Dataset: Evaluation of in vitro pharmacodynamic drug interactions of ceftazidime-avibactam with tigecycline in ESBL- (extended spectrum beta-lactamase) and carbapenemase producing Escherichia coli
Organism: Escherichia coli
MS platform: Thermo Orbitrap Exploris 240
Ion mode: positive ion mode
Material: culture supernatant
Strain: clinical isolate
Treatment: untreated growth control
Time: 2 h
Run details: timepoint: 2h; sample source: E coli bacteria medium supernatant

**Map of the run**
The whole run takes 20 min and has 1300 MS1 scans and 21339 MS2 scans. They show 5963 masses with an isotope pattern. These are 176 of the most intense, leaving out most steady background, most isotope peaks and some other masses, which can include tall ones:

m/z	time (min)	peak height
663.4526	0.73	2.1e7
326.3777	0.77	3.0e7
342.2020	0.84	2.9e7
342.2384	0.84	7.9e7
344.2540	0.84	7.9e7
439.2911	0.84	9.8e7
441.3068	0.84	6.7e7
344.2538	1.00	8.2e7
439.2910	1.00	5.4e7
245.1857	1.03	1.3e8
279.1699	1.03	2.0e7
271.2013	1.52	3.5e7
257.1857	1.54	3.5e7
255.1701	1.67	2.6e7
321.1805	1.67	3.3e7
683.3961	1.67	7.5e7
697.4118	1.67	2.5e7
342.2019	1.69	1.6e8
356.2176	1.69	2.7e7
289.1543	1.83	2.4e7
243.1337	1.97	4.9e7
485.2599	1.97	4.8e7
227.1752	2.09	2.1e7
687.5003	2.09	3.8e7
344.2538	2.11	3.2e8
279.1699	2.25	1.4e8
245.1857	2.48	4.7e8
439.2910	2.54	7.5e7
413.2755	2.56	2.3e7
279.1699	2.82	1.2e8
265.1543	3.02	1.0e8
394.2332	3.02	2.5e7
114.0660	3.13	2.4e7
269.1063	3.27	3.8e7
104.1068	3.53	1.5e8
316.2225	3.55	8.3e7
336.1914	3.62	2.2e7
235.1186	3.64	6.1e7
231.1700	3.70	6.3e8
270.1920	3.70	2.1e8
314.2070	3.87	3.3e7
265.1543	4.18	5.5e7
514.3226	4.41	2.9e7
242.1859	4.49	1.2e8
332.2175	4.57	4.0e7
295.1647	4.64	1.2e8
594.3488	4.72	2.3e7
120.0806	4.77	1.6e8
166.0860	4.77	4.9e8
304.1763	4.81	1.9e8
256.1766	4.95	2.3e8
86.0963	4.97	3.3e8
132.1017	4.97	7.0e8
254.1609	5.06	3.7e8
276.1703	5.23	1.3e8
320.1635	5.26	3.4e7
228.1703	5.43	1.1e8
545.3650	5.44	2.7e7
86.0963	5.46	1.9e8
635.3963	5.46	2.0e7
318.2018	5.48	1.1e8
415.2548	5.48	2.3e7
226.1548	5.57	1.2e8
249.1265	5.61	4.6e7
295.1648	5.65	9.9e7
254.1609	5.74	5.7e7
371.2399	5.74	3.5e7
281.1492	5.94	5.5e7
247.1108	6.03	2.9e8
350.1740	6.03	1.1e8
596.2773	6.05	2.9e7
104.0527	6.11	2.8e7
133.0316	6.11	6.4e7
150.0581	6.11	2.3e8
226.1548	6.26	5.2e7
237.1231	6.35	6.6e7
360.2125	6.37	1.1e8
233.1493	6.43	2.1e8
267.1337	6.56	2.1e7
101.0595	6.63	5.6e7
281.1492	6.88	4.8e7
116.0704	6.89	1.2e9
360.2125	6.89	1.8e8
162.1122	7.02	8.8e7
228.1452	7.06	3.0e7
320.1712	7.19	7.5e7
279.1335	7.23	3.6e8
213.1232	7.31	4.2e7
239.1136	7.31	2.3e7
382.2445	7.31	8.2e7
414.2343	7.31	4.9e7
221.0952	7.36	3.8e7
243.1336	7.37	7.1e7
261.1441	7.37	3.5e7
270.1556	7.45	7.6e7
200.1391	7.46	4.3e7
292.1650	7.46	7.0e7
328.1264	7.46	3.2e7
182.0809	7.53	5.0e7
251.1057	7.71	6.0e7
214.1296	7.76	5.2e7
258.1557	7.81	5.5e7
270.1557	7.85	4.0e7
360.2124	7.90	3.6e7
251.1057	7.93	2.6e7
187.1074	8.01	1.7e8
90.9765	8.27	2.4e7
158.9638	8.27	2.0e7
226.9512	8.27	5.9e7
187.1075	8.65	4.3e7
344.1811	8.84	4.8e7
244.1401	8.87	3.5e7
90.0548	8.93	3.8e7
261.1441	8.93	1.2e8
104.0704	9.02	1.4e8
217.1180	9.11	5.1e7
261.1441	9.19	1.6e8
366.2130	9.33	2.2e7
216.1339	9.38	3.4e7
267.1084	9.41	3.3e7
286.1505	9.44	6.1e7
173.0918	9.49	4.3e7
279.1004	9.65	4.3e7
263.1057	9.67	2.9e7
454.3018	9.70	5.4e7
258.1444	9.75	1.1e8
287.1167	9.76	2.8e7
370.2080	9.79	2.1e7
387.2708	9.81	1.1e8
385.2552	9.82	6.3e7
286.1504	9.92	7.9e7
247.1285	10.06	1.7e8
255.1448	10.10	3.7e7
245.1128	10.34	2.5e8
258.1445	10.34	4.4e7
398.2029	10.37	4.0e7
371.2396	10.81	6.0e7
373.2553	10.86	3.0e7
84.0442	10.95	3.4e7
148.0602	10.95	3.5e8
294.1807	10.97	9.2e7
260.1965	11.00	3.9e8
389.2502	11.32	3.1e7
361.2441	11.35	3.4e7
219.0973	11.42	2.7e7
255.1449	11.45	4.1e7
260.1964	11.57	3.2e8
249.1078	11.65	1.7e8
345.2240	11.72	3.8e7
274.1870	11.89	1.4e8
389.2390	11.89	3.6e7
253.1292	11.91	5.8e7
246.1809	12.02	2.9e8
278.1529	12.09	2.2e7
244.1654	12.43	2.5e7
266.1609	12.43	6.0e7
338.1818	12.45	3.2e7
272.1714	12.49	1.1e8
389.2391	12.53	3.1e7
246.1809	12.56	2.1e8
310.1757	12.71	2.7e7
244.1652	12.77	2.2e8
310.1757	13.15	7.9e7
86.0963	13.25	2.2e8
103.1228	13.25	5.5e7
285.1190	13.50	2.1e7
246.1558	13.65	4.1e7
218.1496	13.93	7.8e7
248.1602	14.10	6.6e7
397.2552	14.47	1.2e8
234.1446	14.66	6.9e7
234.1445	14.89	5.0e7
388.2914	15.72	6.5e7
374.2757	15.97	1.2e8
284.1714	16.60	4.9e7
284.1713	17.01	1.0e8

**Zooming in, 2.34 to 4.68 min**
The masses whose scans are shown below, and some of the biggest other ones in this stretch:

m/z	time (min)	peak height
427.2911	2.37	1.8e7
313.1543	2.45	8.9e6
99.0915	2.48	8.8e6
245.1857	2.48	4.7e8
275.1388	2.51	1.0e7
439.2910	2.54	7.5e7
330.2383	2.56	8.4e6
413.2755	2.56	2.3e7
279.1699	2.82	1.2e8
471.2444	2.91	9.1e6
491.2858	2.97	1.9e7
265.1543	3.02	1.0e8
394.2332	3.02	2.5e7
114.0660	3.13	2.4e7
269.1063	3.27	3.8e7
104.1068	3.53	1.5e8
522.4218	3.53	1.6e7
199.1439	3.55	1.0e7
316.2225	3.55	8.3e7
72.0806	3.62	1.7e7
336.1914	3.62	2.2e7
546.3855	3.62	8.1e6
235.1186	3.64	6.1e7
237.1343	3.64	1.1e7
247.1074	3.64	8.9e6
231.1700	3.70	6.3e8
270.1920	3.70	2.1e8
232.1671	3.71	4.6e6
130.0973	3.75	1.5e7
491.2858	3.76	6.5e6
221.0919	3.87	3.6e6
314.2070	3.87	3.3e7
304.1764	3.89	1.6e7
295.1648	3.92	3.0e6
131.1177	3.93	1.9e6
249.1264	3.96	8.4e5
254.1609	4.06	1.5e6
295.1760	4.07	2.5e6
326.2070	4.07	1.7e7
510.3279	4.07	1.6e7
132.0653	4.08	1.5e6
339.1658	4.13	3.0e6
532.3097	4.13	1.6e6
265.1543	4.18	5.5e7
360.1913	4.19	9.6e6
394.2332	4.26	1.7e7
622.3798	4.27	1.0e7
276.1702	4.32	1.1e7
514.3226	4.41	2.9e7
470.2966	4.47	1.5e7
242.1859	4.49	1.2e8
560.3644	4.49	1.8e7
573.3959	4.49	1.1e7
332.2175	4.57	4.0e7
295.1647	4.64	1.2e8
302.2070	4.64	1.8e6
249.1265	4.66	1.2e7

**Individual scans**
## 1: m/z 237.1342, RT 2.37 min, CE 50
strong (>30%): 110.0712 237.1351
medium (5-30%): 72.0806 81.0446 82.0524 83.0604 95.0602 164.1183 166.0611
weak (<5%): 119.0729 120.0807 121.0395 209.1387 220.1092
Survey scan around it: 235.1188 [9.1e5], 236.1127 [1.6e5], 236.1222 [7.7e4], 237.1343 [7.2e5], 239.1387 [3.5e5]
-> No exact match. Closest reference: Cyclo(his-pro), O=C1NC(Cc2cnc[nH]2)C(=O)N2CCCC12 ([M+H]+ 235.1190), shifted by +2.0157 (+H2). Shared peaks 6, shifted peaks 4. So [M+H]+ of C11H16N4O2. Reads as two more hydrogens (a reduced form).
Assigned peaks: 72.0806 C4H10N+; 81.0446 C4H5N2+; 83.0604 C4H7N2+; 95.0602 C5H7N2+; 110.0712 C5H8N3+; 121.0395 C6H5N2O+; 164.1183 C9H14N3+ (loss of C2H3NO2); 166.0611 C7H8N3O2+ (loss of C4H9N); 209.1387 C10H17N4O+ (loss of CO); 237.1351 C11H17N4O2+ (precursor)

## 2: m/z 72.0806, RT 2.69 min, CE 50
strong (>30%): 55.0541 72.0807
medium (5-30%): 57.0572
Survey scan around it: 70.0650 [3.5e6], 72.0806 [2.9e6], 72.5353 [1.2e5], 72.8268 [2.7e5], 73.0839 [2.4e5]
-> The ion is C4H10N+. Possibly formed in the source. Estimated probability 1.00.
Assigned peaks: 55.0541 C4H7+ (loss of NH3); 72.0807 C4H10N+ (precursor)

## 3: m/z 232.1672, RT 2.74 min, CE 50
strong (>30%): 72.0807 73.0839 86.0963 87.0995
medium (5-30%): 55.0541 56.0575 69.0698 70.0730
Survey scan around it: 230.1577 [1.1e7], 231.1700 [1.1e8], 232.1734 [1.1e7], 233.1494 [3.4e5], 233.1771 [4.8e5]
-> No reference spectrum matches. No confident formula. Low-mass fragments fit 86.0963 C5H12N+, 72.0807 C4H10N+, 69.0698 C5H9+, 55.0541 C4H7+. Often a marker: 86.0963 (leucine or isoleucine immonium); isomers are possible. The spectrum may be mixed.

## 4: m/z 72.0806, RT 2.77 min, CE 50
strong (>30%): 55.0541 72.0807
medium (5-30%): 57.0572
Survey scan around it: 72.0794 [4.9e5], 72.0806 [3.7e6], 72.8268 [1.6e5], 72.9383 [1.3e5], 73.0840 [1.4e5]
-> The ion is C4H10N+. Estimated probability 1.00.
Assigned peaks: 55.0541 C4H7+ (loss of NH3); 72.0807 C4H10N+ (precursor)

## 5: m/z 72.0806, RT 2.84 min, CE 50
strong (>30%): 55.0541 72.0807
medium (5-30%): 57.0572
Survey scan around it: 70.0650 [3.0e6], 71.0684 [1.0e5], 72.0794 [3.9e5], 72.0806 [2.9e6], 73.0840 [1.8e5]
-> The ion is C4H10N+. Estimated probability 1.00.
Assigned peaks: 55.0541 C4H7+ (loss of NH3); 72.0807 C4H10N+ (precursor)

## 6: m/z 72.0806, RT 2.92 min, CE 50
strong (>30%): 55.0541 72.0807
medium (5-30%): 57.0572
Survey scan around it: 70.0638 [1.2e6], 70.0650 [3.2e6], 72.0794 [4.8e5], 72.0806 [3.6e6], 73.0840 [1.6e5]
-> The ion is C4H10N+. Estimated probability 1.00.
Assigned peaks: 55.0541 C4H7+ (loss of NH3); 72.0807 C4H10N+ (precursor)

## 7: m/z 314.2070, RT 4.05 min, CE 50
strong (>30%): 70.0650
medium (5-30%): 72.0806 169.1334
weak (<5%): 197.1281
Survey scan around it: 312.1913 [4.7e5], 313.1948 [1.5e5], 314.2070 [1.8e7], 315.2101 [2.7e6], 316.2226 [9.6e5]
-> Tentatively Pro-Val-Val, CC(C)C(NC(=O)C(NC(=O)C1CCCN1)C(C)C)C(=O)O or a related isomer (C15H27N3O4, [M+H]+). Estimated probability 0.67.
Assigned peaks: 70.0650 C4H8N+; 72.0806 C4H10N+; 169.1334 C9H17N2O+

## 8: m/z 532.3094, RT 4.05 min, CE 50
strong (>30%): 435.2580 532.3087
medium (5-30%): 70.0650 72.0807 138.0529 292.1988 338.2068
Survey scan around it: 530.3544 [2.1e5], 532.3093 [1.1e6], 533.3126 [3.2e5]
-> Tentatively CC(C)C(N)C(=O)NC(C(=O)NC(C(=O)N1CCCC1C(=O)N1CCCC1C(=O)O)C(C)C)C(C)C or a related isomer (C25H43N5O6, [M+Na]+). Estimated probability 0.56. Likely class: Polypeptides.
Assigned peaks: 70.0650 C4H8N+; 72.0807 C4H10N+; 138.0529 C5H9NNaO2+; 292.1988 C14H27N3NaO2+; 338.2068 C17H28N3O4+; 435.2580 C20H36N4NaO5+ (loss of C5H7NO); 532.3087 C25H43N5NaO6+ (precursor)

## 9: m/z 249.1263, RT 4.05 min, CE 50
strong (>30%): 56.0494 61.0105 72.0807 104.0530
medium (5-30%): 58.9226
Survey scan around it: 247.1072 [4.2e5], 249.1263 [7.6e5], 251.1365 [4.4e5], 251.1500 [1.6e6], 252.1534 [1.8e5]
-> Ion C10H21N2O3S+, likely [M+H]+ of C10H20N2O3S; structure open. Estimated probability 1.00. Likely class: Carboxylic acids and derivatives.
Assigned peaks: 56.0494 C3H6N+; 61.0105 C2H5S+; 72.0807 C4H10N+; 104.0530 C4H10NS+
Chance of each structure for C10H20N2O3S [M+H]+: 0.13 met-val, CSCCC(N)C(=O)NC(C(=O)O)C(C)C; 0.87 none of these

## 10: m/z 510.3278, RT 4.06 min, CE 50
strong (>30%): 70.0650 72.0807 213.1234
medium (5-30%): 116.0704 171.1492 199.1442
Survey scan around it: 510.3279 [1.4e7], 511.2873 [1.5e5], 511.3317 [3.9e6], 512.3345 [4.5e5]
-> Appears at about the same time as scan 8, and together they fit one molecule, C25H43N5O6, as [M+Na]+ there and [M+H]+ here. Tentatively CC(C)C(N)C(=O)NC(C(=O)NC(C(=O)N1CCCC1C(=O)N1CCCC1C(=O)O)C(C)C)C(C)C or a related isomer (C25H43N5O6, [M+H]+). Estimated probability 0.53. Likely class: Polypeptides.
Assigned peaks: 70.0650 C4H8N+; 72.0807 C4H10N+; 116.0704 C5H10NO2+; 171.1492 C9H19N2O+; 199.1442 C10H19N2O2+; 213.1234 C10H17N2O3+
Chance of each structure for C25H43N5O6 [M+H]+: 0.47 CC(C)C(N)C(=O)NC(C(=O)NC(C(=O)N1CCCC1C(=O)N1CCCC1C(=O)O)C(C)C)C(C)C; 0.53 none of these

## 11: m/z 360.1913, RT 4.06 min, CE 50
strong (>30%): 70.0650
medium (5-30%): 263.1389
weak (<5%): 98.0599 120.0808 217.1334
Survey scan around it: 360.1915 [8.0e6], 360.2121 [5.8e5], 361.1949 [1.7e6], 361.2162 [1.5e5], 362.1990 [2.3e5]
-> [M+H]+ of C19H25N3O4; probably Pro-Pro-Phe, O=C(O)C(Cc1ccccc1)NC(=O)C1CCCN1C(=O)C1CCCN1 or a near isomer. Estimated probability 0.73. Likely class: Polypeptides.
Assigned peaks: 70.0650 C4H8N+; 98.0599 C5H8NO+; 120.0808 C8H10N+; 263.1389 C14H19N2O3+ (loss of C5H7NO)

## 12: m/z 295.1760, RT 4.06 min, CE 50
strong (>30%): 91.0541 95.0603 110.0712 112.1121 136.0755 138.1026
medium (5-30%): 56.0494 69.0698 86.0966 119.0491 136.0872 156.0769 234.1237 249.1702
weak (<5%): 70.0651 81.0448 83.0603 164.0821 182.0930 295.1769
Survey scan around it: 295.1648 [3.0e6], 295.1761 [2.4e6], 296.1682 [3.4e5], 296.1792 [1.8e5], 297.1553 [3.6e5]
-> Best ion formula, uncertain: C14H23N4O3+. Estimated probability 0.64. The spectrum may be mixed.
Assigned peaks: 56.0494 C3H6N+; 69.0698 C5H9+; 70.0651 C4H8N+; 81.0448 C4H5N2+; 83.0603 C4H7N2+; 86.0966 C5H12N+; 91.0541 C7H7+; 95.0603 C5H7N2+; 110.0712 C5H8N3+; 112.1121 C7H14N+; 119.0491 C8H7O+; 136.0755 C8H10NO+; 136.0872 C7H10N3+; 138.1026 C7H12N3+; 156.0769 C6H10N3O2+; 164.0821 C8H10N3O+; 182.0930 C8H12N3O2+; 234.1237 C12H16N3O2+ (loss of C2H7NO); 249.1702 C13H21N4O+ (loss of CH2O2); 295.1769 C14H23N4O3+ (precursor)

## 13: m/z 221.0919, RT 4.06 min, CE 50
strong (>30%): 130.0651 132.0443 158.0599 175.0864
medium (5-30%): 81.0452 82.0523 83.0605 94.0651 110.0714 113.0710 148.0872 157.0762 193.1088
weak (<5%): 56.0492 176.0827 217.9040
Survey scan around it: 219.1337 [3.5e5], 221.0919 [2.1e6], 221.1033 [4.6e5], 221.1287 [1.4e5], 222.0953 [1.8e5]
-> [M+H]+ of C11H12N2O3; best candidate, uncertain: Oxindolylalanine, NC(CC1C(=O)Nc2ccccc21)C(=O)O. Estimated probability 0.58.
Assigned peaks: 56.0492 C3H6N+; 81.0452 C4H5N2+; 83.0605 C4H7N2+; 94.0651 C6H8N+; 113.0710 C5H9N2O+; 130.0651 C9H8N+ (loss of C2H5NO3); 132.0443 C8H6NO+ (loss of C3H7NO2); 148.0872 C10H12O+•; 157.0762 C10H9N2+ (loss of CH2O2 + H2O); 158.0599 C10H8NO+ (loss of CH5NO2); 175.0864 C10H11N2O+ (loss of CH2O2)
Chance of each structure for C11H12N2O3 [M+H]+: 0.58 Oxindolylalanine, NC(CC1C(=O)Nc2ccccc21)C(=O)O; 0.06 O=C(O)C1CC2c3ccccc3NOC2N1; 0.05 O=C(O)C1CC2(O)c3ccccc3NC2N1; 0.31 none of these

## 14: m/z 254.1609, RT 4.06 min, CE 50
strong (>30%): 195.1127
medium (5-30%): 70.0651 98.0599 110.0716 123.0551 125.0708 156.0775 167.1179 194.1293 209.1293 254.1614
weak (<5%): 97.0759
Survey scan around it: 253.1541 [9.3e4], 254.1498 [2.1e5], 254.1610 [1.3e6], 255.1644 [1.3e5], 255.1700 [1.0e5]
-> Tentatively Verpacamide A, NC(N)=NCCCC1NC(=O)C2CCCN2C1=O or a related isomer (C11H19N5O2, [M+H]+). Estimated probability 0.57. Likely class: Carboxylic acids and derivatives.
Assigned peaks: 70.0651 C4H8N+; 98.0599 C5H8NO+; 110.0716 C5H8N3+; 123.0551 C6H7N2O+; 125.0708 C6H9N2O+; 156.0775 C6H10N3O2+ (loss of C5H10N2); 167.1179 C9H15N2O+ (loss of C2H5N3O); 194.1293 C10H16N3O+ (loss of CH4N2O); 195.1127 C10H15N2O2+ (loss of CH5N3); 254.1614 C11H20N5O2+ (precursor)

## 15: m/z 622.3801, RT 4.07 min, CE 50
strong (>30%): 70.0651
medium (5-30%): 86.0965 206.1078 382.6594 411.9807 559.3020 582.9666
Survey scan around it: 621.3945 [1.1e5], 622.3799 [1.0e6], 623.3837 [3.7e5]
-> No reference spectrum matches. No confident formula. Low-mass fragments fit 86.0965 C5H12N+, 70.0651 C4H8N+. Often a marker: 86.0965 (leucine or isoleucine immonium), 70.0651 (proline immonium); isomers are possible.

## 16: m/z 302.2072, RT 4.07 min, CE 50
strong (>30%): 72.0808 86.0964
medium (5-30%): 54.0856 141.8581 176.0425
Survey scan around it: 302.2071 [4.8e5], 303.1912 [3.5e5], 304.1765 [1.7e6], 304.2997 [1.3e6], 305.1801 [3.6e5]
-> Best ion formula, uncertain: C14H28N3O4+. Estimated probability 0.64.
Assigned peaks: 72.0808 C4H10N+; 86.0964 C5H12N+
Chance of each structure for C14H27N3O4 [M+H]+: 0.28 Leu-Val-Ala, CC(C)CC(N)C(=O)NC(C(=O)NC(C)C(=O)O)C(C)C; 0.07 Val-Leu-Ala, CC(C)CC(NC(=O)C(N)C(C)C)C(=O)NC(C)C(=O)O; 0.04 Val-Ile-Ala, CCC(C)C(NC(=O)C(N)C(C)C)C(=O)NC(C)C(=O)O; 0.04 Leu-Ala-Val, CC(C)CC(N)C(=O)NC(C)C(=O)NC(C(=O)O)C(C)C; 0.04 Ile-Val-Ala, CCC(C)C(N)C(=O)NC(C(=O)NC(C)C(=O)O)C(C)C; 0.53 none of these

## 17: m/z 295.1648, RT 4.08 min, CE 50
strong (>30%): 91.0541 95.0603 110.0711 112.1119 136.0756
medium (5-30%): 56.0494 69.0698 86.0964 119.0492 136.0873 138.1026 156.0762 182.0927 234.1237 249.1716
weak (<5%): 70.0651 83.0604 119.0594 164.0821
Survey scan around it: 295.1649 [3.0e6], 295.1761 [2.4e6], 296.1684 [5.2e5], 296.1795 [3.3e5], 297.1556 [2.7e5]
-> Tentatively H-Tyr-Ile-OH, CCC(C)C(NC(=O)C(N)Cc1ccc(O)cc1)C(=O)O or a related isomer (C15H22N2O4, [M+H]+). Estimated probability 0.61. Likely class: Carboxylic acids and derivatives.
Assigned peaks: 56.0494 C3H6N+; 69.0698 C5H9+; 86.0964 C5H12N+; 91.0541 C7H7+; 95.0603 C5H7N2+; 112.1119 C7H14N+; 119.0492 C8H7O+; 136.0756 C8H10NO+; 136.0873 C9H12O+•
Chance of each structure for C15H22N2O4 [M+H]+: 0.25 H-Tyr-Ile-OH, CCC(C)C(NC(=O)C(N)Cc1ccc(O)cc1)C(=O)O; 0.07 H-Tyr-Leu-OH, CC(C)CC(NC(=O)C(N)Cc1ccc(O)cc1)C(=O)O; 0.68 none of these

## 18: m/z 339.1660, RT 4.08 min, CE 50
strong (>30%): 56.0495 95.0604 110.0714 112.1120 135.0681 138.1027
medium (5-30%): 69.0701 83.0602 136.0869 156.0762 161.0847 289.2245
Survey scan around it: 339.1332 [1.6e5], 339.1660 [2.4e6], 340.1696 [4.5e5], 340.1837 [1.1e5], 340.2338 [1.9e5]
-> Best ion formula, uncertain: C15H23N4O5+. Estimated probability 0.73. Likely class: Carboxylic acids and derivatives.
Assigned peaks: 56.0495 C3H6N+; 69.0701 C5H9+; 83.0602 C4H7N2+; 95.0604 C5H7N2+; 110.0714 C5H8N3+; 112.1120 C7H14N+; 135.0681 C8H9NO+•; 136.0869 C7H10N3+; 138.1027 C7H12N3+; 156.0762 C6H10N3O2+

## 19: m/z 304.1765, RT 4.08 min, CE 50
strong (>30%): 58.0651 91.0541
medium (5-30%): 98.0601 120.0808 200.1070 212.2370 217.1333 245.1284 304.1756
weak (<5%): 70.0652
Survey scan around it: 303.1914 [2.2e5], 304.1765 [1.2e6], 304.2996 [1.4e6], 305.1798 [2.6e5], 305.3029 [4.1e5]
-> [M+H]+ of C15H21N5O2; probably N=C(N)NCCCC1NC(=O)C(Cc2ccccc2)NC1=O or a near isomer. Estimated probability 0.76. Likely class: Carboxylic acids and derivatives. The spectrum may be mixed.
Assigned peaks: 58.0651 C3H8N+; 70.0652 C4H8N+; 91.0541 C7H7+; 98.0601 C5H8NO+; 120.0808 C8H10N+; 200.1070 C13H14NO+; 217.1333 C13H17N2O+ (loss of C2H5N3O); 245.1284 C14H17N2O2+ (loss of CH5N3); 304.1756 C15H22N5O2+ (precursor)

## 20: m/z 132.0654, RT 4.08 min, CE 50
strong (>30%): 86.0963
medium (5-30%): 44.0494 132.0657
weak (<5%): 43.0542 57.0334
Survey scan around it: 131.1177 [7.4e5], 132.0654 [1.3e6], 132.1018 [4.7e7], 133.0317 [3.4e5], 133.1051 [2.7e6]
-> The ion is C5H10NO3+. Some main peaks are unassigned, so the spectrum may be mixed. The spectrum may be mixed.

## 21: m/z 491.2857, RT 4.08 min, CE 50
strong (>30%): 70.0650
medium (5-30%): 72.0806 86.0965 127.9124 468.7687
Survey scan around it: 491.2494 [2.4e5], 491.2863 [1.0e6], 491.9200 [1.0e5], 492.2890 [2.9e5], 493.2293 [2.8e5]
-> Best ion formula, uncertain: C25H39N4O6+. Estimated probability 0.60.
Assigned peaks: 70.0650 C4H8N+; 72.0806 C4H10N+; 86.0965 C5H12N+

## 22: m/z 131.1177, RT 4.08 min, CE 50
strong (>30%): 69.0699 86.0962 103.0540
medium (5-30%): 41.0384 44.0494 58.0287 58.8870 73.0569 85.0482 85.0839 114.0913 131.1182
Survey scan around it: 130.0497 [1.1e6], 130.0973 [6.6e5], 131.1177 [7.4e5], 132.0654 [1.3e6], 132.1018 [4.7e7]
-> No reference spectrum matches. No confident formula. Mass differences fit NH3 to 114.0913, CH3NO to 86.0962. Low-mass fragments fit 114.0913 C6H12NO+, 86.0962 C5H12N+, 69.0699 C5H9+, 58.0287 C2H4NO+, 44.0494 C2H6N+, 41.0384 C3H5+. Often a marker: 86.0962 (leucine or isoleucine immonium); isomers are possible.

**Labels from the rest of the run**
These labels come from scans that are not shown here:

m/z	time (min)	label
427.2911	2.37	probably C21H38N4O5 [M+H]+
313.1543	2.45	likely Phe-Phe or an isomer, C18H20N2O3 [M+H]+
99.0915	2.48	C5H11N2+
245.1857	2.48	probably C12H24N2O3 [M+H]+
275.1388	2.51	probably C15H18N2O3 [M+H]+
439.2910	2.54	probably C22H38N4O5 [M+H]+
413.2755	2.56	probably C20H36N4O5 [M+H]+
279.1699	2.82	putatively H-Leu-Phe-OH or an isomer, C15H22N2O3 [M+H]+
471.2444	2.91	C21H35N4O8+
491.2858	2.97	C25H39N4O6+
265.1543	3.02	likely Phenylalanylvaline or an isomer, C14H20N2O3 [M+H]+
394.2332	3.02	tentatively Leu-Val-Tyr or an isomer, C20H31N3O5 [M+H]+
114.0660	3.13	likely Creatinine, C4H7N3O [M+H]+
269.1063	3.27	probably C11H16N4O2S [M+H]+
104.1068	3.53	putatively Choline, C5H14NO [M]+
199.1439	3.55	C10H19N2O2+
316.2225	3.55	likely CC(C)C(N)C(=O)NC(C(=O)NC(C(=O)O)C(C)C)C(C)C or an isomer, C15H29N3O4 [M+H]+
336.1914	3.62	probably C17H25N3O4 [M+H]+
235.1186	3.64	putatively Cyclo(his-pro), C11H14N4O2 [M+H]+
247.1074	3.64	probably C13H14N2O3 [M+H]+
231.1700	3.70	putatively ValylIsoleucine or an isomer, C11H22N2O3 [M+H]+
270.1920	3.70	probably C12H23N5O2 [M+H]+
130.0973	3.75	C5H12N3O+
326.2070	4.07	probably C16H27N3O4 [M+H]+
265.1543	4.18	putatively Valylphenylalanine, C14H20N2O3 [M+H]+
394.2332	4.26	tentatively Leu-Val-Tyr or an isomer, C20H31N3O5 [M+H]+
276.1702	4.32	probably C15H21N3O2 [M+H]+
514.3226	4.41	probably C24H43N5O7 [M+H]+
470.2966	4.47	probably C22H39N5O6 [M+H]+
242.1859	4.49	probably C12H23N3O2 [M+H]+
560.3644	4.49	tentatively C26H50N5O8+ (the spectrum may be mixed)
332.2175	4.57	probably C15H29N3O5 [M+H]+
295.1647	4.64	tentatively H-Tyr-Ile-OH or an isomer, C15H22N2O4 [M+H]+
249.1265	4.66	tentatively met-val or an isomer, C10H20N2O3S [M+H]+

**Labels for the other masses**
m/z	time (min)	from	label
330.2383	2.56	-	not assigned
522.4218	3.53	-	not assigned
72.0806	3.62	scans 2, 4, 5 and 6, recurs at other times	C4H10N+ (perhaps background, or a peak's tail)
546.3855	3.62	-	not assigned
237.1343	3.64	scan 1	probably C11H16N4O2 [M+H]+
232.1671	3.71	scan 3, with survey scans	probably an isotope peak of 231.1700
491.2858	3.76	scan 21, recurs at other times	tentatively C25H39N4O6+ (perhaps background, or a peak's tail)
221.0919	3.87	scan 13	tentatively Oxindolylalanine, C11H12N2O3 [M+H]+
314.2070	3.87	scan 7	tentatively Pro-Val-Val or an isomer, C15H27N3O4 [M+H]+
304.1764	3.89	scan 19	likely N=C(N)NCCCC1NC(=O)C(Cc2ccccc2)NC1=O or an isomer, C15H21N5O2 [M+H]+ (the spectrum may be mixed)
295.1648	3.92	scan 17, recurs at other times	tentatively H-Tyr-Ile-OH or an isomer, C15H22N2O4 [M+H]+ (perhaps background, or a peak's tail)
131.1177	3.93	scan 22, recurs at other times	not assigned (perhaps background, or a peak's tail)
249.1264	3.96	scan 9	probably C10H20N2O3S [M+H]+
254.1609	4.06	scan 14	tentatively Verpacamide A or an isomer, C11H19N5O2 [M+H]+
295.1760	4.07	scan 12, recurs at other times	tentatively C14H23N4O3+ (the spectrum may be mixed) (perhaps background, or a peak's tail)
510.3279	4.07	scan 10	tentatively CC(C)C(N)C(=O)NC(C(=O)NC(C(=O)N1CCCC1C(=O)N1CCCC1C(=O)O)C(C)C)C(C)C or an isomer, C25H43N5O6 [M+H]+
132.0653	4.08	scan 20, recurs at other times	probably C5H10NO3+ (the spectrum may be mixed) (perhaps background, or a peak's tail)
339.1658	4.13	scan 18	tentatively C15H23N4O5+
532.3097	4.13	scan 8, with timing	probably [M+Na]+ of the molecule that gives 510.3279 (C25H43N5O6)
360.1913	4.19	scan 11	likely Pro-Pro-Phe or an isomer, C19H25N3O4 [M+H]+
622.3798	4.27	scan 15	not assigned
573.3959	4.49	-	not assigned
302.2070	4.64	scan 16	tentatively C14H28N3O4+

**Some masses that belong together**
- At 4.07 min, 2 masses probably come from one molecule, tentatively CC(C)C(N)C(=O)NC(C(=O)NC(C(=O)N1CCCC1C(=O)N1CCCC1C(=O)O)C(C)C)C(C)C or an isomer (C25H43N5O6): 510.3279 [M+H]+ and 532.3097 [M+Na]+.